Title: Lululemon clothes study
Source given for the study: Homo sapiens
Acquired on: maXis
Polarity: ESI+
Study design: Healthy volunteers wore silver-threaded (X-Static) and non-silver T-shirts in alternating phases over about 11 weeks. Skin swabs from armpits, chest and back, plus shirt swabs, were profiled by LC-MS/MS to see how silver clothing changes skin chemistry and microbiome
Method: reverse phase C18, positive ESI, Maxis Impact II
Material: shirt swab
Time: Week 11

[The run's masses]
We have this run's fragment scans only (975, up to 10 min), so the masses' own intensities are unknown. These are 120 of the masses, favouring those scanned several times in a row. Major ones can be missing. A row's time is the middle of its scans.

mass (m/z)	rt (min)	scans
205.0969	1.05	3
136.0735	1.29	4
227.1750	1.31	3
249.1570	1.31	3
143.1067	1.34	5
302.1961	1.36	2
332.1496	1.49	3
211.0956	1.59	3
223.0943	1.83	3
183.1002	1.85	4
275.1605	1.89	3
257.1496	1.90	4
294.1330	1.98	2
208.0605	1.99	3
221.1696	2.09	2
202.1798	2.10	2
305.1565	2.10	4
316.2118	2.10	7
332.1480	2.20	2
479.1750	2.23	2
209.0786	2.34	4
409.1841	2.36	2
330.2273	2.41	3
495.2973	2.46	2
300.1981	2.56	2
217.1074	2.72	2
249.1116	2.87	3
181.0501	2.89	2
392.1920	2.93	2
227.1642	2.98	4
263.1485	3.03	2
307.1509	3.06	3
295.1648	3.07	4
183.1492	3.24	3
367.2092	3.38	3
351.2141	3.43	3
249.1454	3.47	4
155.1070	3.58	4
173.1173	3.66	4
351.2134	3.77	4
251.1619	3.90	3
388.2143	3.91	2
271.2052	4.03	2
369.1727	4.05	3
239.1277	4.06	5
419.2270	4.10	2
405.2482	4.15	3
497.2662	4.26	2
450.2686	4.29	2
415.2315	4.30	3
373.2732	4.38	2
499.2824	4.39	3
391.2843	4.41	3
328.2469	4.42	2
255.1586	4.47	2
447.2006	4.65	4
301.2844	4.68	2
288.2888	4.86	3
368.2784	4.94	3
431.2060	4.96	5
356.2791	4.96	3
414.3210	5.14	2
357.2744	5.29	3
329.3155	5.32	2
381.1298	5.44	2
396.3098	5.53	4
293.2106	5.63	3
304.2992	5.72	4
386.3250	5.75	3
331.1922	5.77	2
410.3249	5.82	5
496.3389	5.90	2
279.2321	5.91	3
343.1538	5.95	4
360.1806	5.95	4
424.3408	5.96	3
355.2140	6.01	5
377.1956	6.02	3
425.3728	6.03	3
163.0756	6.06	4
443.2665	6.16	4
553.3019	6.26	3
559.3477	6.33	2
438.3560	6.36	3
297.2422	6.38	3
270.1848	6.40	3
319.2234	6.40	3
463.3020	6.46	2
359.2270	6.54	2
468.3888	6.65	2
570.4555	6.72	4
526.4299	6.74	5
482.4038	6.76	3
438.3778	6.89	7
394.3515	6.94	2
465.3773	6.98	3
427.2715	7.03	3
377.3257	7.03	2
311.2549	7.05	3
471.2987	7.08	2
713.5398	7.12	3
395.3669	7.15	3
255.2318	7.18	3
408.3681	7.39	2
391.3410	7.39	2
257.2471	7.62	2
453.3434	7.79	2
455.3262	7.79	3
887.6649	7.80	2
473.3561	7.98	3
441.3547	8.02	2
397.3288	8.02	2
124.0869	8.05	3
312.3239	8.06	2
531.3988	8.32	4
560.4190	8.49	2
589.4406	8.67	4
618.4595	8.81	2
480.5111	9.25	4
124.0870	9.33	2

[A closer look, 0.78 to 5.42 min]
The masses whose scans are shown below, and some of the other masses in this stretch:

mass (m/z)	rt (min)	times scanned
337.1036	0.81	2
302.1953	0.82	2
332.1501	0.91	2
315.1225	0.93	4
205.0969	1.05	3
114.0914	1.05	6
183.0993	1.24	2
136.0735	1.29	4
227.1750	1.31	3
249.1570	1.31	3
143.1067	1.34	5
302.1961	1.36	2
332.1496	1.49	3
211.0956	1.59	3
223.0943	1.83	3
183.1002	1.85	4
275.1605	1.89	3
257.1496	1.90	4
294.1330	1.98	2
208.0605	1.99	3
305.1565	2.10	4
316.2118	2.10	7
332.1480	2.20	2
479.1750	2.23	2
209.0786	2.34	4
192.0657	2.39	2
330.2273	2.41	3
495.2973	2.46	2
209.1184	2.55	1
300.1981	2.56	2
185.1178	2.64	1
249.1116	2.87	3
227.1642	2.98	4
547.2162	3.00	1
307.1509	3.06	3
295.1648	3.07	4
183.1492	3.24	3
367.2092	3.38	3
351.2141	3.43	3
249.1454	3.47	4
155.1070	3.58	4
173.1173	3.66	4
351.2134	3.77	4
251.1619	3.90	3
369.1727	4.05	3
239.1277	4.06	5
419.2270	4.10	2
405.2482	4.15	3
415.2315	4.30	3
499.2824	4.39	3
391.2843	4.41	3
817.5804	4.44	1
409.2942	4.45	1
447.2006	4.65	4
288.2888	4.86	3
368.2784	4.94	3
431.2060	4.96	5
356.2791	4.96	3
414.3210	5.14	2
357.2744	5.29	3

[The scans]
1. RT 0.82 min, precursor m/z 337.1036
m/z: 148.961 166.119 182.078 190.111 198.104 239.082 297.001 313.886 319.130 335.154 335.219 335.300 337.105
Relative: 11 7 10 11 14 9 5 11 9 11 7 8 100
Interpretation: Ion formula probably C18H18NaO5+. Another ion of the same compound would help confirm this.

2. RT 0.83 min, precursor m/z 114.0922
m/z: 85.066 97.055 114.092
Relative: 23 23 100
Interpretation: The ion is C6H12NO+. A better scan would help confirm this. (p = 0.97).
Peak formulas, by exact mass:
- 114.092: C6H12NO+ (precursor)
- 85.066: C5H9O+ loss of CH3N

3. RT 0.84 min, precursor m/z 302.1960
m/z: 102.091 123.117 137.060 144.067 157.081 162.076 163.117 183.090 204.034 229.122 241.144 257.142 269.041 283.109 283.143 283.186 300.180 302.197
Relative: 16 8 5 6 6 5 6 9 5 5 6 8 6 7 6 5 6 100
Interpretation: Ranked ion formulas (unconfirmed): C15H28NO5+ 0.32.

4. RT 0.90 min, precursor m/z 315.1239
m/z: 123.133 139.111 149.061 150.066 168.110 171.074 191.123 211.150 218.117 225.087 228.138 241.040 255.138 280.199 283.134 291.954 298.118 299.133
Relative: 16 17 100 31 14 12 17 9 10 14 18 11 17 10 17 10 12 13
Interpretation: Ion formula probably C18H19O5+. A better scan would help confirm this.

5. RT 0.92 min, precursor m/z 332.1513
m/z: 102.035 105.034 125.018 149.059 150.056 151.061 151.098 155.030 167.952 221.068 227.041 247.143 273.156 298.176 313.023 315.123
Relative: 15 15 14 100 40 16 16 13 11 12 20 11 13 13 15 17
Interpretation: Ion formula probably C18H22NO5+. A better scan would help confirm this. (p = 0.84).
Peak formulas, by exact mass:
- 315.123: C18H19O5+ loss of NH3
- 151.098: C6H15O4+
- 150.056: C8H8NO2+
- 149.059: C9H9O2+
- 105.034: C7H5O+

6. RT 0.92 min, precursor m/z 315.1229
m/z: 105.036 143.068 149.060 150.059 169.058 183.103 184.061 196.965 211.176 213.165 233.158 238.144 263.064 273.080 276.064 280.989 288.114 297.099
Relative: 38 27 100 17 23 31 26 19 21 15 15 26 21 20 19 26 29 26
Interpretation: Likely Diethylene glycol dibenzoate, O=C(OCCOCCOC(=O)c1ccccc1)c1ccccc1 (C18H18O5, [M+H]+). Much of the strong signal is not assigned to this ion.

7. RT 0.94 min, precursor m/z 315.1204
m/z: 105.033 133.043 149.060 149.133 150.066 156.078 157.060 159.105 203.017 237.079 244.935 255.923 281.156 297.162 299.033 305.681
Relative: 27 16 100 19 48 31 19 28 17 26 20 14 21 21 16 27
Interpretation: Ion formula probably C18H19O5+. A better scan would help confirm this. Much of the strong signal is not assigned to this ion.

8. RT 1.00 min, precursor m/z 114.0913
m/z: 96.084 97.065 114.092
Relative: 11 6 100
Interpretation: The ion is C6H12NO+. A better scan would help confirm this.

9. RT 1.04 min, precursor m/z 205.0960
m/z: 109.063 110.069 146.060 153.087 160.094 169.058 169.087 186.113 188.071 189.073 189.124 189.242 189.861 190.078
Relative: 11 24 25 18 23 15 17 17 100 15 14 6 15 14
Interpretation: Ion C11H13N2O2+, likely [M+H]+ of C11H12N2O2; structure open. Much of the strong signal is not assigned to this ion.

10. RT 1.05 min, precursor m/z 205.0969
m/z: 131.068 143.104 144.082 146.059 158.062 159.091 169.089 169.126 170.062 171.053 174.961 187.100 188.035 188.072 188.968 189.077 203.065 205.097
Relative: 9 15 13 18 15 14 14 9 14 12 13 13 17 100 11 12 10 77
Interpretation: Ion C11H13N2O2+, likely [M+H]+ of C11H12N2O2; structure open. (p = 0.86).
Candidates for C11H12N2O2 [M+H]+, with the chance of each:
- Tryptophan, NC(Cc1c[nH]c2ccccc12)C(=O)O (27%)
- 2-(1H-indol-3-ylmethylamino)acetic acid, O=C(O)CNCc1c[nH]c2ccccc12 (4%)
- none of these (69%)
Peak formulas, by exact mass:
- 205.097: C11H13N2O2+ (precursor)
- 188.072: C11H10NO2+ loss of NH3
- 170.062: C11H8NO+ loss of H2O + NH3
- 159.091: C10H11N2+ loss of CH2O2
- 146.059: C9H8NO+ loss of C2H5NO
- 144.082: C10H10N+ loss of CH3NO2

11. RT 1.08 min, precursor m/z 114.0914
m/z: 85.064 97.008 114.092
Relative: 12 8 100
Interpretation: Ion formula probably C6H12NO+. A better scan would help confirm this. (p = 0.88).
Peak formulas, by exact mass:
- 114.092: C6H12NO+ (precursor)
- 85.064: C5H9O+ loss of CH3N

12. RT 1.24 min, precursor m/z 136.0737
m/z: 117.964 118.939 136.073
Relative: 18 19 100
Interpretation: Ion formula probably C6H11NNaO+. A better scan would help confirm this.

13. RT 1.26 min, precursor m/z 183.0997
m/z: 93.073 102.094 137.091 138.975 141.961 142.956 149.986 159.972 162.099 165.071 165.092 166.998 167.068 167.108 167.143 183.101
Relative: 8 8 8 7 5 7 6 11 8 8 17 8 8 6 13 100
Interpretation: Ion formula probably C10H15O3+. A better scan would help confirm this.

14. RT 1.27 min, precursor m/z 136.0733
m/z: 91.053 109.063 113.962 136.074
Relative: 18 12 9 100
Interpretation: Ion formula probably C6H11NNaO+. (p = 0.86).
Candidates for C6H11NO [M+Na]+, with the chance of each:
- 4-aminocyclohexan-1-one, NC1CCC(=O)CC1 (18%)
- 4-ethyliminobutan-2-one, CCN=CCC(C)=O (3%)
- none of these (79%)
Peak formulas, by exact mass:
- 136.074: C6H11NNaO+ (precursor)
- 109.063: C5H10NaO+ loss of HCN

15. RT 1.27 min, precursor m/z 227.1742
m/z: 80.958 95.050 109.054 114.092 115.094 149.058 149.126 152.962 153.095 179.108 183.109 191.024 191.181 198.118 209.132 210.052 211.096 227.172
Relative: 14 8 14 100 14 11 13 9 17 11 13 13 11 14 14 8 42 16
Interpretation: Ion formula probably C12H23N2O2+. A better scan would help confirm this. Much of the strong signal is not assigned to this ion.

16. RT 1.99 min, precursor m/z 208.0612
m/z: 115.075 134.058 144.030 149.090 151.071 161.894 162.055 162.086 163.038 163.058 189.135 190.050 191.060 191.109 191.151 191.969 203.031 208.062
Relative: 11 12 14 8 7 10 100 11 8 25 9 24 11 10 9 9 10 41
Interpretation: The ion is C10H10NO4+. (p = 0.94).
Peak formulas, by exact mass:
- 208.062: C10H10NO4+ (precursor)
- 190.050: C10H8NO3+ loss of H2O
- 163.038: C9H7O3+ loss of CH3NO
- 162.055: C9H8NO2+ loss of CH2O2
- 144.030: C5H6NO4+ loss of C5H4

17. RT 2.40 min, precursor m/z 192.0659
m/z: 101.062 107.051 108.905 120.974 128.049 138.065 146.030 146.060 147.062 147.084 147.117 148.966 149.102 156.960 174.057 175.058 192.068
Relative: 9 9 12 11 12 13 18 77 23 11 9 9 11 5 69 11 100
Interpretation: Ion C10H10NO3+, likely [M+H]+ of C10H9NO3; structure open. A better scan would help confirm this. (p = 0.84).
Candidates for C10H9NO3 [M+H]+, with the chance of each:
- (2-oxo-2,3-dihydro-1H-indol-3-yl)acetic acid, O=C(O)CC1C(O)=Nc2ccccc21 (14%)
- 3-oxo-2,4-dihydro-1H-quinoline-4-carboxylic acid, O=C(O)C1C(=O)CNc2ccccc21 (4%)
- none of these (82%)
Peak formulas, by exact mass:
- 174.057: C10H8NO2+ loss of H2O
- 146.060: C9H8NO+ loss of CH2O2
- 128.049: C9H6N+ loss of CH2O2 + H2O
- 107.051: C7H7O+ loss of C3H3NO2

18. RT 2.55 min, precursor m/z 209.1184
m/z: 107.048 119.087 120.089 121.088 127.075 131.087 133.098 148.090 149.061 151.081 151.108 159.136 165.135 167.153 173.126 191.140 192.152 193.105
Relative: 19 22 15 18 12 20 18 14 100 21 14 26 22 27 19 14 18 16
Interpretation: Ion formula probably C12H17O3+. A better scan would help confirm this.

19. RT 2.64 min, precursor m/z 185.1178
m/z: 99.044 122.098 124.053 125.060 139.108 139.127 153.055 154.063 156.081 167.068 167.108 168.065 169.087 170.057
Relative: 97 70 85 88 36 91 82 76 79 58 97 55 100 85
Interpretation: Ion formula probably C10H17O3+.

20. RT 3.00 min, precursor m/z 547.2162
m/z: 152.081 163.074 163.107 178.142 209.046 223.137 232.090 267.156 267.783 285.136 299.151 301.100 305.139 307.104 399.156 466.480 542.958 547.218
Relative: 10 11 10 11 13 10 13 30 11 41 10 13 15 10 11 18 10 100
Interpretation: Ion C26H36NaO11+, likely [M+Na]+ of C26H36O11; structure open. Another ion of the same compound would help confirm this. (p = 0.90).
Peak formulas, by exact mass:
- 547.218: C26H36NaO11+ (precursor)
- 307.104: C12H19O9+
- 299.151: C15H23O6+
- 285.136: C14H21O6+
- 209.046: C10H9O5+

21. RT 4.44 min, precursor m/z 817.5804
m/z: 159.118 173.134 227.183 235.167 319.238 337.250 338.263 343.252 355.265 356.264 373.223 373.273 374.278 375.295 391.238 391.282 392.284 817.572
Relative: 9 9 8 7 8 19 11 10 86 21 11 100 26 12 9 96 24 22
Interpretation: Ion formula probably C48H81O10+. (p = 0.87).
Peak formulas, by exact mass:
- 391.282: C24H39O4+
- 391.238: C30H31+
- 373.273: C24H37O3+
- 373.223: C19H33O7+
- 355.265: C24H35O2+
- 337.250: C24H33O+
- 235.167: C15H23O2+
- 173.134: C13H17+
- 159.118: C12H15+

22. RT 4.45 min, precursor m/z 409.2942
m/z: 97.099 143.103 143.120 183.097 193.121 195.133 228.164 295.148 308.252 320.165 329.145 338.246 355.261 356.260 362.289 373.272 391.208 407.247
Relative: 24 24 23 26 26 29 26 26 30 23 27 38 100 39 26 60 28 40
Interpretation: Ion formula probably C24H41O5+. Much of the strong signal is not assigned to this ion.

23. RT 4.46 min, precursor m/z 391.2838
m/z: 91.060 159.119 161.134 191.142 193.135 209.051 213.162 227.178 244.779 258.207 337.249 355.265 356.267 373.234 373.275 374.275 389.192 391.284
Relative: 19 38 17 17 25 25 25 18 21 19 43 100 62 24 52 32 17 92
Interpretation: The ion is C24H39O4+. (p = 0.98).
Peak formulas, by exact mass:
- 391.284: C24H39O4+ (precursor)
- 373.275: C24H37O3+ loss of H2O
- 355.265: C24H35O2+ loss of 2 H2O
- 337.249: C24H33O+ loss of 3 H2O
- 227.178: C17H23+
- 213.162: C16H21+
- 191.142: C13H19O+
- 161.134: C12H17+
- 159.119: C12H15+

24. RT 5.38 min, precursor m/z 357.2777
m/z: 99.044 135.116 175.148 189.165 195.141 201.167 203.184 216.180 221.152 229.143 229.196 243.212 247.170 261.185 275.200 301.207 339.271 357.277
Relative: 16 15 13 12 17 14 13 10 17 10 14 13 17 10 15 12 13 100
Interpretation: The ion is C24H37O2+. (p = 0.92).
Peak formulas, by exact mass:
- 357.277: C24H37O2+ (precursor)
- 339.271: C24H35O+ loss of H2O
- 275.200: C18H27O2+ loss of C6H10
- 261.185: C17H25O2+ loss of C7H12
- 247.170: C16H23O2+
- 243.212: C18H27+
- 229.196: C17H25+
- 221.152: C14H21O2+
- 189.165: C14H21+
- 175.148: C13H19+
- 135.116: C10H15+
- 99.044: C5H7O2+

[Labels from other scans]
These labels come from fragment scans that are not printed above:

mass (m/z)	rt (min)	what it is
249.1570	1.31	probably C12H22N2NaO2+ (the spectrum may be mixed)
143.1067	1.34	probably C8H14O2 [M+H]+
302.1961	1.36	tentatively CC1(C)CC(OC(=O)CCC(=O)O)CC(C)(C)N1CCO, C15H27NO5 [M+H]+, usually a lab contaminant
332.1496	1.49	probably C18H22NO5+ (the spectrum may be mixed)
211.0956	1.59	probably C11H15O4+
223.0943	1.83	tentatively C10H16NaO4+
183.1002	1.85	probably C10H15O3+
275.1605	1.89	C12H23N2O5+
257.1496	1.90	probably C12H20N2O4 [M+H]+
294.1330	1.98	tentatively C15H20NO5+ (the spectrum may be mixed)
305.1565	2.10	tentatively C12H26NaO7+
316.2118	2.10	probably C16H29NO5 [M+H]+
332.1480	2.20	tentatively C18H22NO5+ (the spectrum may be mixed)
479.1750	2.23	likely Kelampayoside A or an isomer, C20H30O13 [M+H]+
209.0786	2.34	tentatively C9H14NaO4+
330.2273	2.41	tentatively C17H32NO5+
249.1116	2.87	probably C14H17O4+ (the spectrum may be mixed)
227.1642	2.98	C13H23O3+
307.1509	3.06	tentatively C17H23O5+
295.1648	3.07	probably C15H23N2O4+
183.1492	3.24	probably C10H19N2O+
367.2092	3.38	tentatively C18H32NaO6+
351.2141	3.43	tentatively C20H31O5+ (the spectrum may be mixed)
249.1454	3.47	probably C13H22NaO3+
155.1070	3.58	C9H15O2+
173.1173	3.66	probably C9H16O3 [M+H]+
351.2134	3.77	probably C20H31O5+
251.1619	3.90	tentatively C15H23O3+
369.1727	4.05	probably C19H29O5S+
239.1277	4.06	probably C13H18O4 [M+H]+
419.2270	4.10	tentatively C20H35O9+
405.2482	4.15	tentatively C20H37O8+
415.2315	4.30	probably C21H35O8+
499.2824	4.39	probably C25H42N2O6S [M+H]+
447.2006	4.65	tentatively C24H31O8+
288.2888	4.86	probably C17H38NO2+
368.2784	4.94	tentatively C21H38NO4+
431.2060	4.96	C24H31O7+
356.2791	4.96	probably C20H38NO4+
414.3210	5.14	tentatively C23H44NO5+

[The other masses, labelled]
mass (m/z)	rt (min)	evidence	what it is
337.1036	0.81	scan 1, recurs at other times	tentatively C18H18NaO5+ (perhaps background, or a peak's tail)
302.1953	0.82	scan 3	not assigned
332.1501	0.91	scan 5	tentatively C18H22NO5+
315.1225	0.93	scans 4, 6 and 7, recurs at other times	likely Diethylene glycol dibenzoate, C18H18O5 [M+H]+ (the spectrum may be mixed), usually a lab contaminant (perhaps background, or a peak's tail)
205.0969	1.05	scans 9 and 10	probably C11H12N2O2 [M+H]+ (the spectrum may be mixed)
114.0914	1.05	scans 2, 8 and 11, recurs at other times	probably C6H12NO+ (perhaps background, or a peak's tail)
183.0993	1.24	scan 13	tentatively C10H15O3+
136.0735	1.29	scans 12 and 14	tentatively C6H11NNaO+
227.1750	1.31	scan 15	tentatively C12H23N2O2+ (the spectrum may be mixed)
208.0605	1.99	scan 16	C10H10NO4+
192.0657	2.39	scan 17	probably C10H9NO3 [M+H]+
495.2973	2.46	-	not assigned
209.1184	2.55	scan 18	tentatively C12H17O3+
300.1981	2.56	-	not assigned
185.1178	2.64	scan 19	tentatively C10H17O3+
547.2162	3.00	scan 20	probably C26H36O11 [M+Na]+
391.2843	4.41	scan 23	C24H39O4+
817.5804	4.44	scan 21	tentatively C48H81O10+
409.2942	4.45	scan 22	tentatively C24H41O5+ (the spectrum may be mixed)
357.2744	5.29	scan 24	C24H37O2+